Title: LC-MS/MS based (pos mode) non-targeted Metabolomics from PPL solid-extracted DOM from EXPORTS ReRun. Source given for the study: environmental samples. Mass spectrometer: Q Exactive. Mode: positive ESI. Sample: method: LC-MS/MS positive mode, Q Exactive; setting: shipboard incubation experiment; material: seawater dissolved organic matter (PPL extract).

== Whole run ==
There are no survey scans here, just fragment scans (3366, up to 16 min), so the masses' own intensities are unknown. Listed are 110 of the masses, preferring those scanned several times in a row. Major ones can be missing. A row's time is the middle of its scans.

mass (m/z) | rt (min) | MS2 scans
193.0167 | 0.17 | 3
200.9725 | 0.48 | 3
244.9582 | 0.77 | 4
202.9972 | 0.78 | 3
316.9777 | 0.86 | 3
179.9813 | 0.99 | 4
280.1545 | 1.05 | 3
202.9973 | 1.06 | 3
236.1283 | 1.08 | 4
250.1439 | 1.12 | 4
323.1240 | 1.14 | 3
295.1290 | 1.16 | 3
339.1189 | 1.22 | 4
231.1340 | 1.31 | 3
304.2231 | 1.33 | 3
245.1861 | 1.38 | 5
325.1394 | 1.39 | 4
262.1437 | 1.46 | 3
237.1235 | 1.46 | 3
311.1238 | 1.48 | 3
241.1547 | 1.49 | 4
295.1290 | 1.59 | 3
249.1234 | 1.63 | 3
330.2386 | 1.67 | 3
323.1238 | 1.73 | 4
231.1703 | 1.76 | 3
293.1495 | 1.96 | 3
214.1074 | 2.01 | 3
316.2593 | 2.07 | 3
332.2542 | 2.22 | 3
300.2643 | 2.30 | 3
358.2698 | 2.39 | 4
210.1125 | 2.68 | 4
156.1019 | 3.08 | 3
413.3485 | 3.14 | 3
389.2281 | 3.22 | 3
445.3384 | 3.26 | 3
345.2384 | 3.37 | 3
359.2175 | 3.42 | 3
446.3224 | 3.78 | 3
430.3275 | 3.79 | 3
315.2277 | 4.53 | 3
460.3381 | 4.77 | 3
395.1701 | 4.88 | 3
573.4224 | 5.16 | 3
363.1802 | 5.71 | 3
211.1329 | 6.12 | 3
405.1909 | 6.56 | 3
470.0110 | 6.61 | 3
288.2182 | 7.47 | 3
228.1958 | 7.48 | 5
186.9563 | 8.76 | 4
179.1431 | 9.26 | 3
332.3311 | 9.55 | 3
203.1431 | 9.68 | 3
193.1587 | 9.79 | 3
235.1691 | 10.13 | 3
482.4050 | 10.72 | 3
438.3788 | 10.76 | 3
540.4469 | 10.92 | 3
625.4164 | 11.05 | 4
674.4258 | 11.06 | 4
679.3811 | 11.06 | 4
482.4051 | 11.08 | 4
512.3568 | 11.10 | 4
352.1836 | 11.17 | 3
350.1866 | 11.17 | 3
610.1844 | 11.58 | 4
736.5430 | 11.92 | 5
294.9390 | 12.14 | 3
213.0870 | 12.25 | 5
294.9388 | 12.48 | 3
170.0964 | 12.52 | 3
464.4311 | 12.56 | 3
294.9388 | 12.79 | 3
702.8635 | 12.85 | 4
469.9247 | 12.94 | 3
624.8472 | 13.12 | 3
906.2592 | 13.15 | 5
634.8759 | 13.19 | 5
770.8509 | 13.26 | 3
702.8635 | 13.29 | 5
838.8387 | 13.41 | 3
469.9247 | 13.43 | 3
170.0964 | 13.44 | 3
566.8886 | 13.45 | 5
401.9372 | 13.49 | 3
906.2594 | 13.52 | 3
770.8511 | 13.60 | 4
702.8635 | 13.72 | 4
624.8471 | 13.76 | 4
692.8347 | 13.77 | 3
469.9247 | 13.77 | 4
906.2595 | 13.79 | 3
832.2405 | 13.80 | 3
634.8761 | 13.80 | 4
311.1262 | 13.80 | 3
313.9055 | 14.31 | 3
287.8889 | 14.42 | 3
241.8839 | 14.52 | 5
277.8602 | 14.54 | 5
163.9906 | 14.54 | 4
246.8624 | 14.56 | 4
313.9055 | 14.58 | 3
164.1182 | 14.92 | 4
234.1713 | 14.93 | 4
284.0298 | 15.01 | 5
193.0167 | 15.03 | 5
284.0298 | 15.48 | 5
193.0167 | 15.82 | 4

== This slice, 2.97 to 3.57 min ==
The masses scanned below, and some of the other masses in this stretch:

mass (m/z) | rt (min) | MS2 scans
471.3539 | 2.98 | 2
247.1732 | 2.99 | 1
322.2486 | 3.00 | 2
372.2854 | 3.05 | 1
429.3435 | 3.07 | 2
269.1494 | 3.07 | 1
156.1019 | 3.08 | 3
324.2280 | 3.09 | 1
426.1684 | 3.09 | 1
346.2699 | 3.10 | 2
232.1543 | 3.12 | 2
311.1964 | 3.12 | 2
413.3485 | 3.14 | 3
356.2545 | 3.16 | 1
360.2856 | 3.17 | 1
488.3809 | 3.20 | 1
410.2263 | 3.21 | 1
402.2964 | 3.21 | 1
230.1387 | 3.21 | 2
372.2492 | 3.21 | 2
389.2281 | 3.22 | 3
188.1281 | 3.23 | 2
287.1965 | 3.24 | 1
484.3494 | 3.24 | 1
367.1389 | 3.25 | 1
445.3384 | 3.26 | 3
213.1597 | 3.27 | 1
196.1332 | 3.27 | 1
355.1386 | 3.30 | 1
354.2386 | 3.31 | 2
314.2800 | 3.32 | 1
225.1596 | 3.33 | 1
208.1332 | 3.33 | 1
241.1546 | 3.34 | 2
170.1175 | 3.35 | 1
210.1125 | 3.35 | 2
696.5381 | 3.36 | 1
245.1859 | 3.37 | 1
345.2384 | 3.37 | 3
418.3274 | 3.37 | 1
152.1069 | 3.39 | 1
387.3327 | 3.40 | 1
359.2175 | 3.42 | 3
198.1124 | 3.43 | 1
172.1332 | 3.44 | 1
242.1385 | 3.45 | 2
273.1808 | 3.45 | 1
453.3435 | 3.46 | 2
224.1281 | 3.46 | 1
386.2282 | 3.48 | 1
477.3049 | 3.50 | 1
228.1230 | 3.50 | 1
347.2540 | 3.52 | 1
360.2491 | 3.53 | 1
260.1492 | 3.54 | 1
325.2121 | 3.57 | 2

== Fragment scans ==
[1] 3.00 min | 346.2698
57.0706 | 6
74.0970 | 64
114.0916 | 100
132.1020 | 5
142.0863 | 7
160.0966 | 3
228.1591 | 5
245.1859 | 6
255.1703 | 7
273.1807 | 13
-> Formula candidates: C17H36N3O4+ 0.80. If C17H36N3O4+: fragment formulas: 114.0916 C6H12NO+, 74.0970 C4H12N+. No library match.

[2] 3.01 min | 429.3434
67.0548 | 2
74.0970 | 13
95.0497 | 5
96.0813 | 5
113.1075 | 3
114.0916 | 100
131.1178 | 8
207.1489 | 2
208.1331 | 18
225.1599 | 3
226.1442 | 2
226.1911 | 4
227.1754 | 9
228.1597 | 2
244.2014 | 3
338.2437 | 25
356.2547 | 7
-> Ion formula probably C22H45N4O4+. This ion alone may not settle the call. Confidence 0.53.

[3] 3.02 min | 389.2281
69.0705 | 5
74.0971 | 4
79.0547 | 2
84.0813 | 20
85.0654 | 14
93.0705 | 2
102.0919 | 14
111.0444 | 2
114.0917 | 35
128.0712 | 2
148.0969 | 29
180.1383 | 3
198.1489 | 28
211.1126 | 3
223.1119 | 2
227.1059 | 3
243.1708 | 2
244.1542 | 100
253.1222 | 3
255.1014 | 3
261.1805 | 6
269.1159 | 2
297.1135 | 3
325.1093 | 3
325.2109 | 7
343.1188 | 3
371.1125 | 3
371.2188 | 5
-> Ion formula probably C18H33N2O7+. This scan alone may not settle the call. Confidence 0.73.

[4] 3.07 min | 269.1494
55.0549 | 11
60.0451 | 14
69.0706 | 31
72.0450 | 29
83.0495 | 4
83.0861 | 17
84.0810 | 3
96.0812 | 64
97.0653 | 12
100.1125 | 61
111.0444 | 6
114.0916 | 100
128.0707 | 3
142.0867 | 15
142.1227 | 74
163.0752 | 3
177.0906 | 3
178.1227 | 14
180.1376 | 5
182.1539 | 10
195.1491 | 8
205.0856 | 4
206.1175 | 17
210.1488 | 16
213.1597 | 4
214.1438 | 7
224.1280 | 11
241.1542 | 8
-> Precursor loses CH3NO to 224.1280. Assigned ions: 142.1227 C8H16NO+, 114.0916 C6H12NO+, 100.1125 C6H14N+, 96.0812 C6H10N+. Ion formula probably C13H21N2O4+. Confidence 0.51.

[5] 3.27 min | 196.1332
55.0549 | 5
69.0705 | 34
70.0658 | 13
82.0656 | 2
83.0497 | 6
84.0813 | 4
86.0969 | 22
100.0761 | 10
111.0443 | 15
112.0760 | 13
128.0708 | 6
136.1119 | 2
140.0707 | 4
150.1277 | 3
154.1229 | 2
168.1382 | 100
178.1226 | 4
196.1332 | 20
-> Fragment formulas: 168.1382 C10H18NO+, 112.0760 C6H10NO+, 111.0443 C6H7O2+, 100.0761 C5H10NO+, 70.0658 C4H8N+, 69.0705 C5H9+. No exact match. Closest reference: N-Vinylcaprolactam, C=CN1CCCCCC1=O ([M+H]+ 140.1070), shifted by +56.0262 (+C3H4O). So [M+H]+ of C11H17NO2. The formula is firmer than the structure.

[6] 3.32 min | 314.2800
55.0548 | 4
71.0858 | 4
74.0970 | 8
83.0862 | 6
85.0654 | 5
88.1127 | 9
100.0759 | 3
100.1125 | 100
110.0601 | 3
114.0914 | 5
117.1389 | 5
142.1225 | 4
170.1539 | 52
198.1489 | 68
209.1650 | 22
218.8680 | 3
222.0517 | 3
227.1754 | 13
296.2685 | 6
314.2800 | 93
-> Assigned product ions: 198.1489 C11H20NO2+, 100.1125 C6H14N+. Likely formula C17H35N3O2 ([M+H]+, ion C17H36N3O2+). Confidence 0.97.
Ranked candidates for C17H35N3O2 [M+H]+: CCCCCNC(=O)CCCCC(=O)NCCCCCCN (in silico) (0.20); not listed (0.80)

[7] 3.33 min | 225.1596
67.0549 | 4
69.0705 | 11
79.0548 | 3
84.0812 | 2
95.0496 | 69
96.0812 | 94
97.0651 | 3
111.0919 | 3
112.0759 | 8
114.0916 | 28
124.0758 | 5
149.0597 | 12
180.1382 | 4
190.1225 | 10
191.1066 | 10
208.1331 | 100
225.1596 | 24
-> Assigned product ions: 208.1331 C12H18NO2+, 96.0812 C6H10N+. The ion is C12H21N2O2+. Confidence 0.99.

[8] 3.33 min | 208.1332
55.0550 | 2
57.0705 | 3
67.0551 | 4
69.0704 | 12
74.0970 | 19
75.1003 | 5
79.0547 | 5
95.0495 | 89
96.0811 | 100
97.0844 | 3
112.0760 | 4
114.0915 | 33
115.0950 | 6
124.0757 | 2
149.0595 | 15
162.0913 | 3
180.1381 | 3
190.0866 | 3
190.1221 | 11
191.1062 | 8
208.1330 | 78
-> Peaks explained: 114.0915 C6H12NO+, 96.0811 C6H10N+, 95.0495 C6H7O+. The ion is C12H18NO2+. Confidence 0.99.

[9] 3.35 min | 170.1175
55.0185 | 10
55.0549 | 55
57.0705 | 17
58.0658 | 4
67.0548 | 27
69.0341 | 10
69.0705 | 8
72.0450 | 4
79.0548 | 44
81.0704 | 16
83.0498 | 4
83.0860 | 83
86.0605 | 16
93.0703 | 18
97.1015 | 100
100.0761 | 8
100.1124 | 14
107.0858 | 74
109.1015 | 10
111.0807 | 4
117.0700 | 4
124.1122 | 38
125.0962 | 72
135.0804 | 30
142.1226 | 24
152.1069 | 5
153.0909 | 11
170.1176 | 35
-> Assigned product ions: 125.0962 C8H13O+, 107.0858 C8H11+, 97.1015 C7H13+, 83.0860 C6H11+. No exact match. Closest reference: Azelaic acid, O=C(O)CCCCCCCC(=O)O ([M+H-H2O]+ 171.1016), shifted by -0.9840 (+HN -O). That gives C9H16NO2+. Treat the relationship as a lead only.

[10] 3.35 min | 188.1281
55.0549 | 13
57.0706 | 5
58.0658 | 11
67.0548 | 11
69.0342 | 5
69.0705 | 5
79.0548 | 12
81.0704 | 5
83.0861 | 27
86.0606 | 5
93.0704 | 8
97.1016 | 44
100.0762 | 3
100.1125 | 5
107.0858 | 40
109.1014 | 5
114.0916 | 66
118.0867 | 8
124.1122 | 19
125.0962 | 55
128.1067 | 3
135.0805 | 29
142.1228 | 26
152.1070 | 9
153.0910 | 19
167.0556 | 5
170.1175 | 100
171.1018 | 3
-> The ion is C9H18NO3+. Confidence 1.00.

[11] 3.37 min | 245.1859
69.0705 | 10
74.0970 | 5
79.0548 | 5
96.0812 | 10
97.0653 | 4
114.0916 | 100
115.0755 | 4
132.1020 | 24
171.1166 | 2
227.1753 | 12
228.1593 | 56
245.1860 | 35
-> Fragment formulas: 228.1593 C12H22NO3+, 114.0916 C6H12NO+. The ion is C12H25N2O3+. Confidence 1.00.

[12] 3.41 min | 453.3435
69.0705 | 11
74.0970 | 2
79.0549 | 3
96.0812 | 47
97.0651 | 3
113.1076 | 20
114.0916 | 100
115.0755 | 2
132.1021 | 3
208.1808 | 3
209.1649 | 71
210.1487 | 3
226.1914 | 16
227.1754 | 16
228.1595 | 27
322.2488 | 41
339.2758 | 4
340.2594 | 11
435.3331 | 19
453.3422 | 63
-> Fragments: 322.2488 C18H32N3O2+, 209.1649 C12H21N2O+, 114.0916 C6H12NO+, 96.0812 C6H10N+. The ion is C24H45N4O4+. Confidence 0.99. Class: Lactams.

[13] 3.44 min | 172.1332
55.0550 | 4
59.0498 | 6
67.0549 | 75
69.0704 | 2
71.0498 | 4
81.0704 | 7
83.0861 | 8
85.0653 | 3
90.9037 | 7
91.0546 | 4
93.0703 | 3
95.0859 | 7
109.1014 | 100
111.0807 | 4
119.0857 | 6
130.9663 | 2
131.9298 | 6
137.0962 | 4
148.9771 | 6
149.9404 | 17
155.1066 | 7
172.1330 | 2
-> The ion is C9H18NO2+. Confidence 1.00.

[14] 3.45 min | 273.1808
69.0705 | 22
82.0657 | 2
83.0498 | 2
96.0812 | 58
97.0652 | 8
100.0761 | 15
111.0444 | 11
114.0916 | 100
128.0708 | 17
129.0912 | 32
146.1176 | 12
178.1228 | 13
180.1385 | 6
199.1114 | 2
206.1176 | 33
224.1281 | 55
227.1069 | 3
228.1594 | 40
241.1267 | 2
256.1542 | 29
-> Fragment formulas: 224.1281 C12H18NO3+, 114.0916 C6H12NO+, 96.0812 C6H10N+. Likely formula C13H24N2O4 ([M+H]+, ion C13H25N2O4+). Confidence 0.97.
Ranked candidates for C13H24N2O4 [M+H]+: COC(=O)CCCCCNC(=O)CCCCC(N)=O (in silico) (0.19); not listed (0.81)

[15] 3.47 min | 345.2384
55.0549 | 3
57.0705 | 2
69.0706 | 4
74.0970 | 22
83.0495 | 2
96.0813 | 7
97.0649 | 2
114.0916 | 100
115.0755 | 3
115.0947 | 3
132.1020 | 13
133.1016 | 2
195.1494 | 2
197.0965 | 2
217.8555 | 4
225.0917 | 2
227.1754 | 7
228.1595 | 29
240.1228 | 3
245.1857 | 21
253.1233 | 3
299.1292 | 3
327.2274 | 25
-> Peaks explained: 228.1595 C12H22NO3+, 114.0916 C6H12NO+. Likely formula C17H32N2O5 ([M+H]+, ion C17H33N2O5+). Confidence 0.96.

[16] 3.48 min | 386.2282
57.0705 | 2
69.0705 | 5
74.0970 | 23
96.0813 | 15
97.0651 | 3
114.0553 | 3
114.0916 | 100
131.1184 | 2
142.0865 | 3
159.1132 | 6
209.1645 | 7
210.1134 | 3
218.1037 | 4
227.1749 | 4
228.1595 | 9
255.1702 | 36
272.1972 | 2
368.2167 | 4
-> Likely formula C18H31N3O6 ([M+H]+, ion C18H32N3O6+). Confidence 0.84.

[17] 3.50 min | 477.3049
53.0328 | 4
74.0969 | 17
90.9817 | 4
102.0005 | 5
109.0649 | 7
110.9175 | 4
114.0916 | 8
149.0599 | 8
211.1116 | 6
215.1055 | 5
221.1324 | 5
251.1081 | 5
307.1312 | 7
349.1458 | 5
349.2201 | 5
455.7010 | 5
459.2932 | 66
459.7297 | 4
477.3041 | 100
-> Fragments with one fitting formula: 114.0916 C6H12NO+, 109.0649 C7H9O+, 74.0969 C4H12N+. No confident formula. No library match.

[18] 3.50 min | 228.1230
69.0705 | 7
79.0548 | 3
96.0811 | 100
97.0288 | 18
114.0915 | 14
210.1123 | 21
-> Fragment formulas: 210.1123 C11H16NO3+, 114.0915 C6H12NO+, 97.0288 C5H5O2+, 96.0811 C6H10N+. The ion is C11H18NO4+. Confidence 1.00.

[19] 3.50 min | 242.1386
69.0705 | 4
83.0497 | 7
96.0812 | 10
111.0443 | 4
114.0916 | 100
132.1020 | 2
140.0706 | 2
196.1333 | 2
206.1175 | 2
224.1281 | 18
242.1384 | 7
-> Peaks explained: 224.1281 C12H18NO3+, 114.0916 C6H12NO+. The ion is C12H20NO4+. Confidence 1.00.

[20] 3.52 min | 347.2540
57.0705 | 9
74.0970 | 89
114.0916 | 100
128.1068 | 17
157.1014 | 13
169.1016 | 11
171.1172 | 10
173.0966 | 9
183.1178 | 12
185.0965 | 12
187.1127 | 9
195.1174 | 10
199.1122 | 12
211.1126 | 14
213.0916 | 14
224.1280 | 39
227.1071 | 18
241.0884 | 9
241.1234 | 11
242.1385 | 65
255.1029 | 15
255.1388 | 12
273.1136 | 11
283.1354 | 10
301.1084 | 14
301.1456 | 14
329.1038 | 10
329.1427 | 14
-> Fragments with one fitting formula: 128.1068 C7H14NO+, 114.0916 C6H12NO+, 74.0970 C4H12N+. Formula candidates: C17H35N2O5+ 0.33. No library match.

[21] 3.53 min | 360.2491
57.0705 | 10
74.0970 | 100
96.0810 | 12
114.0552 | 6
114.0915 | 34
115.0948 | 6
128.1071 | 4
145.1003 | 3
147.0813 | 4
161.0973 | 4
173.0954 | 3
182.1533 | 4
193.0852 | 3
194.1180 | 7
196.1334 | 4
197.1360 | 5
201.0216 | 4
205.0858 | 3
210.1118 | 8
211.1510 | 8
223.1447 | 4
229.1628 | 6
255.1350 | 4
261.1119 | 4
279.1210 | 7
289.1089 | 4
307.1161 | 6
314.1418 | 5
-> Fragments with one fitting formula: 114.0915 C6H12NO+, 114.0552 C5H8NO2+, 96.0810 C6H10N+, 74.0970 C4H12N+, 57.0705 C4H9+. Formula candidates: C17H34N3O5+ 0.29. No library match.

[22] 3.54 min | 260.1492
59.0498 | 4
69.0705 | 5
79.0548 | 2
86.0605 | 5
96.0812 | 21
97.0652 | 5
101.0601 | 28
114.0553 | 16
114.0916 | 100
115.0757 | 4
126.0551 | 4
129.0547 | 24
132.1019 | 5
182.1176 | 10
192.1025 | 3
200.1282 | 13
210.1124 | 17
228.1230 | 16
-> Peaks explained: 210.1124 C11H16NO3+, 129.0547 C6H9O3+, 114.0916 C6H12NO+, 114.0553 C5H8NO2+, 101.0601 C5H9O2+, 96.0812 C6H10N+. Likely formula C12H21NO5 ([M+H]+, ion C12H22NO5+). Confidence 1.00. Class: Fatty Acyls.

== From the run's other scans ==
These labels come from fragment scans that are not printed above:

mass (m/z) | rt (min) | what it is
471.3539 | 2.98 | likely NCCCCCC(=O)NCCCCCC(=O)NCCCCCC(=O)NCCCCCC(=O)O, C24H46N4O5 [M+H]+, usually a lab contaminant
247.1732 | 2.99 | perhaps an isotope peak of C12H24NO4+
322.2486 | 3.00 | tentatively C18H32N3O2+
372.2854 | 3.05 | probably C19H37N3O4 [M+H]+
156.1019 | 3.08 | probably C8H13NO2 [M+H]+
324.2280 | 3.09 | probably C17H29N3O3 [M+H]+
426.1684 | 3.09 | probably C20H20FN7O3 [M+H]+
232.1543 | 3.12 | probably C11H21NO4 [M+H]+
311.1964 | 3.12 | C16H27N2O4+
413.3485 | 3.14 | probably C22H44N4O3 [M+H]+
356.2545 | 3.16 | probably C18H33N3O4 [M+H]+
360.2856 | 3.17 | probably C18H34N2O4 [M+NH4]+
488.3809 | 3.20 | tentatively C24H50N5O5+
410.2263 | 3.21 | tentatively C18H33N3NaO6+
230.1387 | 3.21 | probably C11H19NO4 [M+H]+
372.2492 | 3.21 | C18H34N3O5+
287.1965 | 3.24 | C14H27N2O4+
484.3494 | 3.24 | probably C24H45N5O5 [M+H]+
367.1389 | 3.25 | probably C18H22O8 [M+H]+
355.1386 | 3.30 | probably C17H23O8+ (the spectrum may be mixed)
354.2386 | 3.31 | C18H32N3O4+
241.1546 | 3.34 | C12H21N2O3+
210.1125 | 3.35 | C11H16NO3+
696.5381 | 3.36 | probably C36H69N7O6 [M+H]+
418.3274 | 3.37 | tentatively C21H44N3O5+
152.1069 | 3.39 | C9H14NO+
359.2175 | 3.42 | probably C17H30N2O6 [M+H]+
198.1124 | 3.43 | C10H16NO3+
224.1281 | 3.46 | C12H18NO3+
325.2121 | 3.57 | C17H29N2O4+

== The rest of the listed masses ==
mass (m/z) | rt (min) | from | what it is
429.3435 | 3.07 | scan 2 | tentatively C22H45N4O4+
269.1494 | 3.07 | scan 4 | tentatively C13H21N2O4+
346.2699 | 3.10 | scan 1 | no label
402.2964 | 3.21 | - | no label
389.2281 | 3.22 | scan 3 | tentatively C18H33N2O7+
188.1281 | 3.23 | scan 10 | C9H18NO3+
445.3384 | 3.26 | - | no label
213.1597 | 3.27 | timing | probably [M+NH4]+ of the molecule that gives 196.1332 (C11H17NO2)
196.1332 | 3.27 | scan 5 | probably C11H17NO2 [M+H]+
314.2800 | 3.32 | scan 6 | probably C17H35N3O2 [M+H]+
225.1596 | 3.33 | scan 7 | C12H21N2O2+
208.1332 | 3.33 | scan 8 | C12H18NO2+
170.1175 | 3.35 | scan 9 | C9H16NO2+
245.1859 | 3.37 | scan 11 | C12H25N2O3+
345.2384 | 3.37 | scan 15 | probably C17H32N2O5 [M+H]+
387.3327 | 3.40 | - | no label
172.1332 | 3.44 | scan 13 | C9H18NO2+
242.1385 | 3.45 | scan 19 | C12H20NO4+
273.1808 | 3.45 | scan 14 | probably C13H24N2O4 [M+H]+
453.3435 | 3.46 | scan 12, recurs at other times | C24H45N4O4+ (perhaps background, or a peak's tail)
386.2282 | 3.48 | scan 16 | probably C18H31N3O6 [M+H]+
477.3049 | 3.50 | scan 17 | no label
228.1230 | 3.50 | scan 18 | C11H18NO4+
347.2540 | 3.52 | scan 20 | no label
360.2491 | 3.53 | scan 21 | no label
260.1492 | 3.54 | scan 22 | probably C12H21NO5 [M+H]+

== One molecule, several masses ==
- At 3.27 min, 2 masses probably come from one molecule, C11H17NO2: 196.1332 [M+H]+ and 213.1597 [M+NH4]+.